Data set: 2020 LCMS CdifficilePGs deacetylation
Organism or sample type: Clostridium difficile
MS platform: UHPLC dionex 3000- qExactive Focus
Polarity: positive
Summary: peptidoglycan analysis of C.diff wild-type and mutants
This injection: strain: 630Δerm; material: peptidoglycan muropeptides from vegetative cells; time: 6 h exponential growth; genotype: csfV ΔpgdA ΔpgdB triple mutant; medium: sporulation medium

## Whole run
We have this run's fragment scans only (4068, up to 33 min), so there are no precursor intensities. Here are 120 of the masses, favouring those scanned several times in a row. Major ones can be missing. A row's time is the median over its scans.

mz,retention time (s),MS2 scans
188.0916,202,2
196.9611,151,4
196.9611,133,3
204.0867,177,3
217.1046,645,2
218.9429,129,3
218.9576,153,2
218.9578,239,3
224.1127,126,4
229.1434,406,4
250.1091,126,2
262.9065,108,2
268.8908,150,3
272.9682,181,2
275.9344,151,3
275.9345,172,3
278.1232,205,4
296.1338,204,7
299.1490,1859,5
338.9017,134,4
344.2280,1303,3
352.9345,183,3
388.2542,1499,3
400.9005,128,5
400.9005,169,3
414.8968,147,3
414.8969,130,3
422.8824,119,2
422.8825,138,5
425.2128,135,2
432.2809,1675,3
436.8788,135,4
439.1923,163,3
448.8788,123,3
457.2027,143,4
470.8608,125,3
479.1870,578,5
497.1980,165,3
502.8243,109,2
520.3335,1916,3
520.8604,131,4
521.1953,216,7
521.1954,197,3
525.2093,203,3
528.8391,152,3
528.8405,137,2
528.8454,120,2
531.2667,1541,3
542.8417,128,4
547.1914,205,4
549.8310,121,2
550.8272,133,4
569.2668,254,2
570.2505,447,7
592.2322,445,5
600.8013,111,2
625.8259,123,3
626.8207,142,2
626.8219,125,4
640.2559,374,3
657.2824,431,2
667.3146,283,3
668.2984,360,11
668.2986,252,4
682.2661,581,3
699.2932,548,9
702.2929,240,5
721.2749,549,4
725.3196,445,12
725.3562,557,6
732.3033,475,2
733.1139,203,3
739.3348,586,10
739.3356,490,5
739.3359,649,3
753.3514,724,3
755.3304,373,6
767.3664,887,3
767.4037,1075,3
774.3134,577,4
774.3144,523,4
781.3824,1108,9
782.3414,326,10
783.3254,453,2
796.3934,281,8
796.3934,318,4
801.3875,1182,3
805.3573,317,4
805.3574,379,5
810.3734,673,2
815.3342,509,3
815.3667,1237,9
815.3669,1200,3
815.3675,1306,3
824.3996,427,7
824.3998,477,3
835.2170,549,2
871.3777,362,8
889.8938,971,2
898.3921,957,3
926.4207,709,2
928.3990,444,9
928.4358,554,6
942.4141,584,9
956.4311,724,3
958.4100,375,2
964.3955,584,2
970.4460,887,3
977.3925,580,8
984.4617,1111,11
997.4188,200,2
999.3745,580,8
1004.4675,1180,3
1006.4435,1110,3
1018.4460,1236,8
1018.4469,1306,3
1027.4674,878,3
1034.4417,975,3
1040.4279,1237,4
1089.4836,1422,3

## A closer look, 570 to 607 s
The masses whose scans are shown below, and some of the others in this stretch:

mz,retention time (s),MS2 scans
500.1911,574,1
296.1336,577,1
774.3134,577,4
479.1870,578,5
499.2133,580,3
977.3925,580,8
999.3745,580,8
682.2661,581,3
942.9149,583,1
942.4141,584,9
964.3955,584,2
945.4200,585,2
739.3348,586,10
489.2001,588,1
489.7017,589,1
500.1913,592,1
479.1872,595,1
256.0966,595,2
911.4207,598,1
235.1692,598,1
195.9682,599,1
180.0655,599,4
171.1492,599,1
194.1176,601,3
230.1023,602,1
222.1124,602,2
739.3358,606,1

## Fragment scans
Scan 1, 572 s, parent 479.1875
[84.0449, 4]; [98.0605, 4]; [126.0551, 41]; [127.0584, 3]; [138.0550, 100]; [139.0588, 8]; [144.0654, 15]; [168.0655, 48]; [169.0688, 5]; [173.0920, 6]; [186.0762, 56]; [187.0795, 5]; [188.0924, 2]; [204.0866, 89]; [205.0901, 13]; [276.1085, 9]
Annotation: Candidate ion formulas, none certain: C23H31N2O7S+, score 0.22. By mass alone: 173.0920 C7H13N2O3+, 168.0655 C8H10NO3+, 144.0654 C6H10NO3+, 138.0550 C7H8NO2+, 126.0551 C6H8NO2+.

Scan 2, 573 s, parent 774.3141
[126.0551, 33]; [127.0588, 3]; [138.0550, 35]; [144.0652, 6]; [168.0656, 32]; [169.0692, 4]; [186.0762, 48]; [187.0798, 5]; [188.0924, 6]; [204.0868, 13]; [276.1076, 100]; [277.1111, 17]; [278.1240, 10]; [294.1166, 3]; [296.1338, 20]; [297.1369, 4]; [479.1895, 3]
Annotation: By mass alone: 168.0656 C8H10NO3+, 144.0652 C6H10NO3+, 138.0550 C7H8NO2+, 126.0551 C6H8NO2+.

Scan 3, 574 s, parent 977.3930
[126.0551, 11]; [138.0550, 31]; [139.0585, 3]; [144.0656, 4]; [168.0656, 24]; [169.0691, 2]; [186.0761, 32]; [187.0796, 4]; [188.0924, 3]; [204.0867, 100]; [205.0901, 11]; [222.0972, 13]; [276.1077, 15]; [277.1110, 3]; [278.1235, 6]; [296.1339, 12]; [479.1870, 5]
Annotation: By mass alone: 168.0656 C8H10NO3+, 138.0550 C7H8NO2+, 126.0551 C6H8NO2+.

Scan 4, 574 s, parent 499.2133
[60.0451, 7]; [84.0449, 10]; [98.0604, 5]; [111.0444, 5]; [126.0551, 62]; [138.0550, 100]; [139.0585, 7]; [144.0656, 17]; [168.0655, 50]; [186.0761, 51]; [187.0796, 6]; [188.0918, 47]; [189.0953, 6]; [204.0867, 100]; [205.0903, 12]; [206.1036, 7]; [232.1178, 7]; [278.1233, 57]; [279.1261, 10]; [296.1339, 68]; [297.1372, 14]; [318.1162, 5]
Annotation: By mass alone: 168.0655 C8H10NO3+, 144.0656 C6H10NO3+, 138.0550 C7H8NO2+, 126.0551 C6H8NO2+, 111.0444 C6H7O2+, 98.0604 C5H8NO+, 84.0449 C4H6NO+, 60.0451 C2H6NO+.

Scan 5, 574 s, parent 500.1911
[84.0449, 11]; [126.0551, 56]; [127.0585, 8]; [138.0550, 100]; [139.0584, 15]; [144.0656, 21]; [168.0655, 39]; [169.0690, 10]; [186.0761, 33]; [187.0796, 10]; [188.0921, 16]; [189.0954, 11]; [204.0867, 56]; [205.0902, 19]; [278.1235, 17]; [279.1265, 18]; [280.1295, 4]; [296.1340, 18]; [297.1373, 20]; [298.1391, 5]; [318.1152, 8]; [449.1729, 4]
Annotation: By mass alone: 168.0655 C8H10NO3+, 144.0656 C6H10NO3+, 138.0550 C7H8NO2+, 126.0551 C6H8NO2+, 84.0449 C4H6NO+.

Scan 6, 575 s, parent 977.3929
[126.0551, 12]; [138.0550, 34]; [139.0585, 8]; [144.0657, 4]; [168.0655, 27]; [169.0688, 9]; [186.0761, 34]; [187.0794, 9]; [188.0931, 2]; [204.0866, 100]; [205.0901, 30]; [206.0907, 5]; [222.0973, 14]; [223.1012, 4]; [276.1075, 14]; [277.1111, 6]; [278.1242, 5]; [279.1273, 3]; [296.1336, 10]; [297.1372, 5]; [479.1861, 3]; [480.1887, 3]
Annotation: By mass alone: 168.0655 C8H10NO3+, 138.0550 C7H8NO2+, 126.0551 C6H8NO2+.

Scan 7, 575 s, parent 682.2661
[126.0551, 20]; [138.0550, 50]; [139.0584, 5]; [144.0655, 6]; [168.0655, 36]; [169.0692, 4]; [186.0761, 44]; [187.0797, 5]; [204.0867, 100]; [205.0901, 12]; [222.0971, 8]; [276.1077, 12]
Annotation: Candidate ion formulas, none certain: C35H44N3O7S2+, score 0.10. By mass alone: 168.0655 C8H10NO3+, 144.0655 C6H10NO3+, 138.0550 C7H8NO2+, 126.0551 C6H8NO2+.

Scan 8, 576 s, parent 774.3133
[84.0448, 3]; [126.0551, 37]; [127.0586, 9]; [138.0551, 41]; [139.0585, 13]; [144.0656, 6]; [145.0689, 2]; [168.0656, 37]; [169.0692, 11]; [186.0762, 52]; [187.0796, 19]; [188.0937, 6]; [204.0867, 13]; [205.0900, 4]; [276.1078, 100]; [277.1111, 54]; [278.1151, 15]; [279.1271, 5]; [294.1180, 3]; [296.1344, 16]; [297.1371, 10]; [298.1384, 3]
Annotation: By mass alone: 168.0656 C8H10NO3+, 144.0656 C6H10NO3+, 138.0551 C7H8NO2+, 126.0551 C6H8NO2+.

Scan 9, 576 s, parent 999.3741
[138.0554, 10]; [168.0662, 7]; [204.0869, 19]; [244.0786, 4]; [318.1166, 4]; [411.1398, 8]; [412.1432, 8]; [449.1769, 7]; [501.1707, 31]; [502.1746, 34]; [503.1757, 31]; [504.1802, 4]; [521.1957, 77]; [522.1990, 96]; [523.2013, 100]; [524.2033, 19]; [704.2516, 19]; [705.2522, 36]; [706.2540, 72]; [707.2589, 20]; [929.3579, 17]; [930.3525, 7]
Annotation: By mass alone: 168.0662 C8H10NO3+, 138.0554 C7H8NO2+.

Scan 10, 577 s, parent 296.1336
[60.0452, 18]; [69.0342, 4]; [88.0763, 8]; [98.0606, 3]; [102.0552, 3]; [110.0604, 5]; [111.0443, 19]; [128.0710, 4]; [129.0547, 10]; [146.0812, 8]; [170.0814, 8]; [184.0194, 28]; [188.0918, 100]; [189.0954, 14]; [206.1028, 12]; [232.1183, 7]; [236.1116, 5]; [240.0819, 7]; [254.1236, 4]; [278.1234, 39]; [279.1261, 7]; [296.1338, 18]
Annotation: Tentative composition C11H22NO8+. (p = 0.73).
Annotated peaks: 60.0452 = C2H6NO+; 88.0763 = C4H10NO+; 110.0604 = C6H8NO+; 111.0443 = C6H7O2+; 128.0710 = C6H10NO2+; 129.0547 = C6H9O3+; 146.0812 = C6H12NO3+; 170.0814 = C8H12NO3+; 188.0918 = C8H14NO4+; 206.1028 = C8H16NO5+; 232.1183 = C10H18NO5+; 278.1234 = C11H20NO7+; 296.1338 = precursor

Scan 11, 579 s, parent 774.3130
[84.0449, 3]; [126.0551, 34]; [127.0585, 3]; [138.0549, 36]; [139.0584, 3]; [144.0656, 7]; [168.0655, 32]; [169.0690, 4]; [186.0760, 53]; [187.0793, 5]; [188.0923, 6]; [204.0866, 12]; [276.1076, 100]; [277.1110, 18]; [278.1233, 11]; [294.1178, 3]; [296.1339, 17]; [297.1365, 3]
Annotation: By mass alone: 168.0655 C8H10NO3+, 144.0656 C6H10NO3+, 138.0549 C7H8NO2+, 126.0551 C6H8NO2+.

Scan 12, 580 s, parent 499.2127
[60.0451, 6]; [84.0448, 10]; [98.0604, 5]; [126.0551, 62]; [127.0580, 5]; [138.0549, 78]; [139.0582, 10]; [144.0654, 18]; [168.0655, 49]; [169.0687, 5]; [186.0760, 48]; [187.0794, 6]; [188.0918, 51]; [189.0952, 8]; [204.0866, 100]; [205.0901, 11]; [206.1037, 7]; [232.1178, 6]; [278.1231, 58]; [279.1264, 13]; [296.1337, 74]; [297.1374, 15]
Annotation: By mass alone: 168.0655 C8H10NO3+, 144.0654 C6H10NO3+, 138.0549 C7H8NO2+, 126.0551 C6H8NO2+, 84.0448 C4H6NO+, 60.0451 C2H6NO+.

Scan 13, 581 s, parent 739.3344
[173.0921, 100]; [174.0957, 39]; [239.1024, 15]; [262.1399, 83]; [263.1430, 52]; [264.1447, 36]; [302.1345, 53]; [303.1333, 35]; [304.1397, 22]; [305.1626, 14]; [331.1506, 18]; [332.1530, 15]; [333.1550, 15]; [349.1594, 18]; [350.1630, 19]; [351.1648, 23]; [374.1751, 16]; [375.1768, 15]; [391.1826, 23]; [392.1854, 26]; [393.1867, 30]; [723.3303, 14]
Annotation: By mass alone: 173.0921 C7H13N2O3+.

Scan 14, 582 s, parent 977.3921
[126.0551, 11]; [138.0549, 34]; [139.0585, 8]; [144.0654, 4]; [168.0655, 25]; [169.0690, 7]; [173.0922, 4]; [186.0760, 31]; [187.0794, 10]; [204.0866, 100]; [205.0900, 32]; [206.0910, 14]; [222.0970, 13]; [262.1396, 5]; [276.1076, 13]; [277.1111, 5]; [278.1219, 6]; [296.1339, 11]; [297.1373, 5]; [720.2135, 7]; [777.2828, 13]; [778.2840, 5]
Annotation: By mass alone: 168.0655 C8H10NO3+, 138.0549 C7H8NO2+, 126.0551 C6H8NO2+.

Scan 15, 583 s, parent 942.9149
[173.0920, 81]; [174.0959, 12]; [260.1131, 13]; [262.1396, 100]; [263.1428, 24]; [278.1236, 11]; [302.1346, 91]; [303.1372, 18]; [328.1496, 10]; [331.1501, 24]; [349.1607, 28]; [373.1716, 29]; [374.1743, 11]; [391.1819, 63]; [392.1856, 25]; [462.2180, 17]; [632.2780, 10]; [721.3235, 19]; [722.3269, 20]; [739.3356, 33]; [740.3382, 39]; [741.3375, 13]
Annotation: By mass alone: 173.0920 C7H13N2O3+.

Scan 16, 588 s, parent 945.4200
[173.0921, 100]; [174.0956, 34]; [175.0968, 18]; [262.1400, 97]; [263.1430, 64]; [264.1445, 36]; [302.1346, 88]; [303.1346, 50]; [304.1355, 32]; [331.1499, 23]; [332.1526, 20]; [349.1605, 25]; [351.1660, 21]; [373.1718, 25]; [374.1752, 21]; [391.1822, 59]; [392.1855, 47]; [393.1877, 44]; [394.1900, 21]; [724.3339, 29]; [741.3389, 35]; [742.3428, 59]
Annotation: By mass alone: 173.0921 C7H13N2O3+.

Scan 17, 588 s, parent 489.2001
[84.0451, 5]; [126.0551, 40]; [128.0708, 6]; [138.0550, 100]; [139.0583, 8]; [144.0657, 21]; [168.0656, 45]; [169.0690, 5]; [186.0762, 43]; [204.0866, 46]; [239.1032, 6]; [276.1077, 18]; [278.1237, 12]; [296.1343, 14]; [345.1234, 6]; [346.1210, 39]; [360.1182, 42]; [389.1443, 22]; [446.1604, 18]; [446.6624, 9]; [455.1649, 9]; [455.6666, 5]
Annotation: By mass alone: 168.0656 C8H10NO3+, 144.0657 C6H10NO3+, 138.0550 C7H8NO2+, 128.0708 C6H10NO2+, 126.0551 C6H8NO2+, 84.0451 C4H6NO+.

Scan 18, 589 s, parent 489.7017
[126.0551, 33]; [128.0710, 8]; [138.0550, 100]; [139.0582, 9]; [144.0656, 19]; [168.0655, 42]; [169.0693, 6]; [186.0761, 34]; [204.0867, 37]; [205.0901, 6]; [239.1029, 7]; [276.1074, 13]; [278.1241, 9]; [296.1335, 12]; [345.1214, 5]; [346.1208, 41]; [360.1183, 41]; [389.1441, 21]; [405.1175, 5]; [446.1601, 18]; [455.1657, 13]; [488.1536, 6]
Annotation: By mass alone: 168.0655 C8H10NO3+, 144.0656 C6H10NO3+, 138.0550 C7H8NO2+, 128.0710 C6H10NO2+, 126.0551 C6H8NO2+.

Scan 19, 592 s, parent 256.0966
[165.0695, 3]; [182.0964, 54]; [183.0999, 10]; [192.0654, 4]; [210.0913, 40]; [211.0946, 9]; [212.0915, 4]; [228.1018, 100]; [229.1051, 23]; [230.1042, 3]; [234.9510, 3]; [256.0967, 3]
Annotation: Tentative composition C15H14NO3+. (p = 0.77).
Annotated peaks: 182.0964 = C13H12N+; 210.0913 = C14H12NO+; 228.1018 = C14H14NO2+; 256.0967 = precursor

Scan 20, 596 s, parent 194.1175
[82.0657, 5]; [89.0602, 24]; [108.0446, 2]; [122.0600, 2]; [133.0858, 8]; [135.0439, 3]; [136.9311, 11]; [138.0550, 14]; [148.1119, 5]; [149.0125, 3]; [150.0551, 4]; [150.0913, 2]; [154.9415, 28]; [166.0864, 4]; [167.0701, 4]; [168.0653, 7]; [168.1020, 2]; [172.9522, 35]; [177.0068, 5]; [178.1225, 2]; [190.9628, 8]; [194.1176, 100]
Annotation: Ion C11H16NO2+, likely [M+H]+ of C11H15NO2; structure open.

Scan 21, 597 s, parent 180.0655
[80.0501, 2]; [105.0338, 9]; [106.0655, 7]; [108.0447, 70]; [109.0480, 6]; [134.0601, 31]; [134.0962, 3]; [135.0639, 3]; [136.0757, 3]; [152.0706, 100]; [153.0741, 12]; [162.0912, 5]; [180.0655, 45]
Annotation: Ion C9H10NO3+, likely [M+H]+ of C9H9NO3; structure open. (p = 0.90).
Annotated peaks: 105.0338 = C7H5O+; 106.0655 = C7H8N+; 108.0447 = C6H6NO+; 134.0601 = C8H8NO+; 152.0706 = C8H10NO2+; 180.0655 = precursor

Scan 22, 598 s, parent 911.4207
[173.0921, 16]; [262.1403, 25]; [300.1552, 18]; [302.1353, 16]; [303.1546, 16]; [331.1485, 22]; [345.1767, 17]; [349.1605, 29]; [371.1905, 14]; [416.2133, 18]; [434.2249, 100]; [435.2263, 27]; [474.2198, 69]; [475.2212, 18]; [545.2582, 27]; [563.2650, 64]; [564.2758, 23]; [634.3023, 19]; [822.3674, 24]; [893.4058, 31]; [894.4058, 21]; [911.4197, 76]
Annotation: Precursor loses H2O to 893.4058. By mass alone: 173.0921 C7H13N2O3+.

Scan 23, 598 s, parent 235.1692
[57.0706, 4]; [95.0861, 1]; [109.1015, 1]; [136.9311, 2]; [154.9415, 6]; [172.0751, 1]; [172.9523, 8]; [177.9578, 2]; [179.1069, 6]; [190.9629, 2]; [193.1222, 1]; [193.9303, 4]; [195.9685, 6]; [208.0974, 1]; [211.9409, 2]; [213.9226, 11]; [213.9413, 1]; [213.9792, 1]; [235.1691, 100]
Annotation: By mass alone: 109.1015 C8H13+, 95.0861 C7H11+, 57.0706 C4H9+.

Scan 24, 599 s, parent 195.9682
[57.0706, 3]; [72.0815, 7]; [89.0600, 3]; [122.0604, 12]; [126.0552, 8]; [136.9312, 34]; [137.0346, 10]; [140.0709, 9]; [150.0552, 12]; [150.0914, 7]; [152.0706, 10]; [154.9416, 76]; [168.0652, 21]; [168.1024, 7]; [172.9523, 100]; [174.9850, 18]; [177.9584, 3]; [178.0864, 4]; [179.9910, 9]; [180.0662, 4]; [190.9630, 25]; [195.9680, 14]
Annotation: Not annotated.

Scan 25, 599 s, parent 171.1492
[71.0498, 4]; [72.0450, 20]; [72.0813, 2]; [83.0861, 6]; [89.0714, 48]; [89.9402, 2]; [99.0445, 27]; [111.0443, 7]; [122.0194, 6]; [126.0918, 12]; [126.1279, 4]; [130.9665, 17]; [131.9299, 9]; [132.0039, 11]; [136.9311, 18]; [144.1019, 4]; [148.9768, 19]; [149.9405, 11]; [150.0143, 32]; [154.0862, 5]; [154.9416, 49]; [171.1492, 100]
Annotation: Ion C9H19N2O+, likely [M+H]+ of C9H18N2O; structure open. Some main peaks are unassigned, so the spectrum may be mixed.

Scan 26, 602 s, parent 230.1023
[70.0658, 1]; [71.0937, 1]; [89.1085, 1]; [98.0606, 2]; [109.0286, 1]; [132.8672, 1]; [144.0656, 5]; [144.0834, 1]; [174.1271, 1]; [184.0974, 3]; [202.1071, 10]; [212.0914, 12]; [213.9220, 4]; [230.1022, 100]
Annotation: Ion C10H16NO5+, likely [M+H]+ of C10H15NO5; structure open. (p = 0.73).
Annotated peaks: 70.0658 = C4H8N+; 98.0606 = C5H8NO+; 109.0286 = C6H5O2+; 144.0656 = C6H10NO3+; 184.0974 = C9H14NO3+; 202.1071 = C9H16NO4+; 212.0914 = C10H14NO4+; 230.1022 = precursor

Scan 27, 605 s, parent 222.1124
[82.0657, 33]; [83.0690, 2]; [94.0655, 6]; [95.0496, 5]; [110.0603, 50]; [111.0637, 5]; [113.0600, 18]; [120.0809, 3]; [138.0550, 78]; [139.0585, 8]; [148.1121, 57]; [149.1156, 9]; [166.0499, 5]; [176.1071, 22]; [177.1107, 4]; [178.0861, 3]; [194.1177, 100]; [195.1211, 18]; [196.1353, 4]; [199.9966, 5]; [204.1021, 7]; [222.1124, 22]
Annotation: Ion C12H16NO3+, likely [M+H]+ of C12H15NO3; structure open. (p = 0.82).
Annotated peaks: 82.0657 = C5H8N+; 94.0655 = C6H8N+; 95.0496 = C6H7O+; 110.0603 = C6H8NO+; 113.0600 = C6H9O2+; 138.0550 = C7H8NO2+; 148.1121 = C10H14N+; 166.0499 = C8H8NO3+; 176.1071 = C11H14NO+; 194.1177 = C11H16NO2+; 204.1021 = C12H14NO2+; 222.1124 = precursor

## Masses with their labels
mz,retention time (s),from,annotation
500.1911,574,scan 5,no label
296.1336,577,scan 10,tentatively C11H22NO8+
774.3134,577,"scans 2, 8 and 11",no label
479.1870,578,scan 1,no label
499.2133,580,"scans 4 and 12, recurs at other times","no label (perhaps background, or a peak's tail)"
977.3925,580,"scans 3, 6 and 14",no label
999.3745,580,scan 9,no label
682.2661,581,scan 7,no label
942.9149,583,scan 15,no label
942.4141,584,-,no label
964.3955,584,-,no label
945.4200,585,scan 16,no label
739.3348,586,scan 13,no label
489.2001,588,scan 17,no label
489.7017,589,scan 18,no label
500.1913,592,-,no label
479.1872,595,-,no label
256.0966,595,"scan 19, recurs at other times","tentatively C15H14NO3+ (perhaps background, or a peak's tail)"
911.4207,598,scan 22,no label
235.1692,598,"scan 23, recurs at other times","no label (perhaps background, or a peak's tail)"
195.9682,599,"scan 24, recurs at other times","no label (perhaps background, or a peak's tail)"
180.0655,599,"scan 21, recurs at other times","probably C9H9NO3 [M+H]+ (perhaps background, or a peak's tail)"
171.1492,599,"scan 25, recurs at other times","probably C9H18N2O [M+H]+ (the spectrum may be mixed) (perhaps background, or a peak's tail)"
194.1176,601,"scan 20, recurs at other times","probably C11H15NO2 [M+H]+ (perhaps background, or a peak's tail)"
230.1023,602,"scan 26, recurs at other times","probably C10H15NO5 [M+H]+ (perhaps background, or a peak's tail)"
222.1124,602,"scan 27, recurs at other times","probably C12H15NO3 [M+H]+ (perhaps background, or a peak's tail)"
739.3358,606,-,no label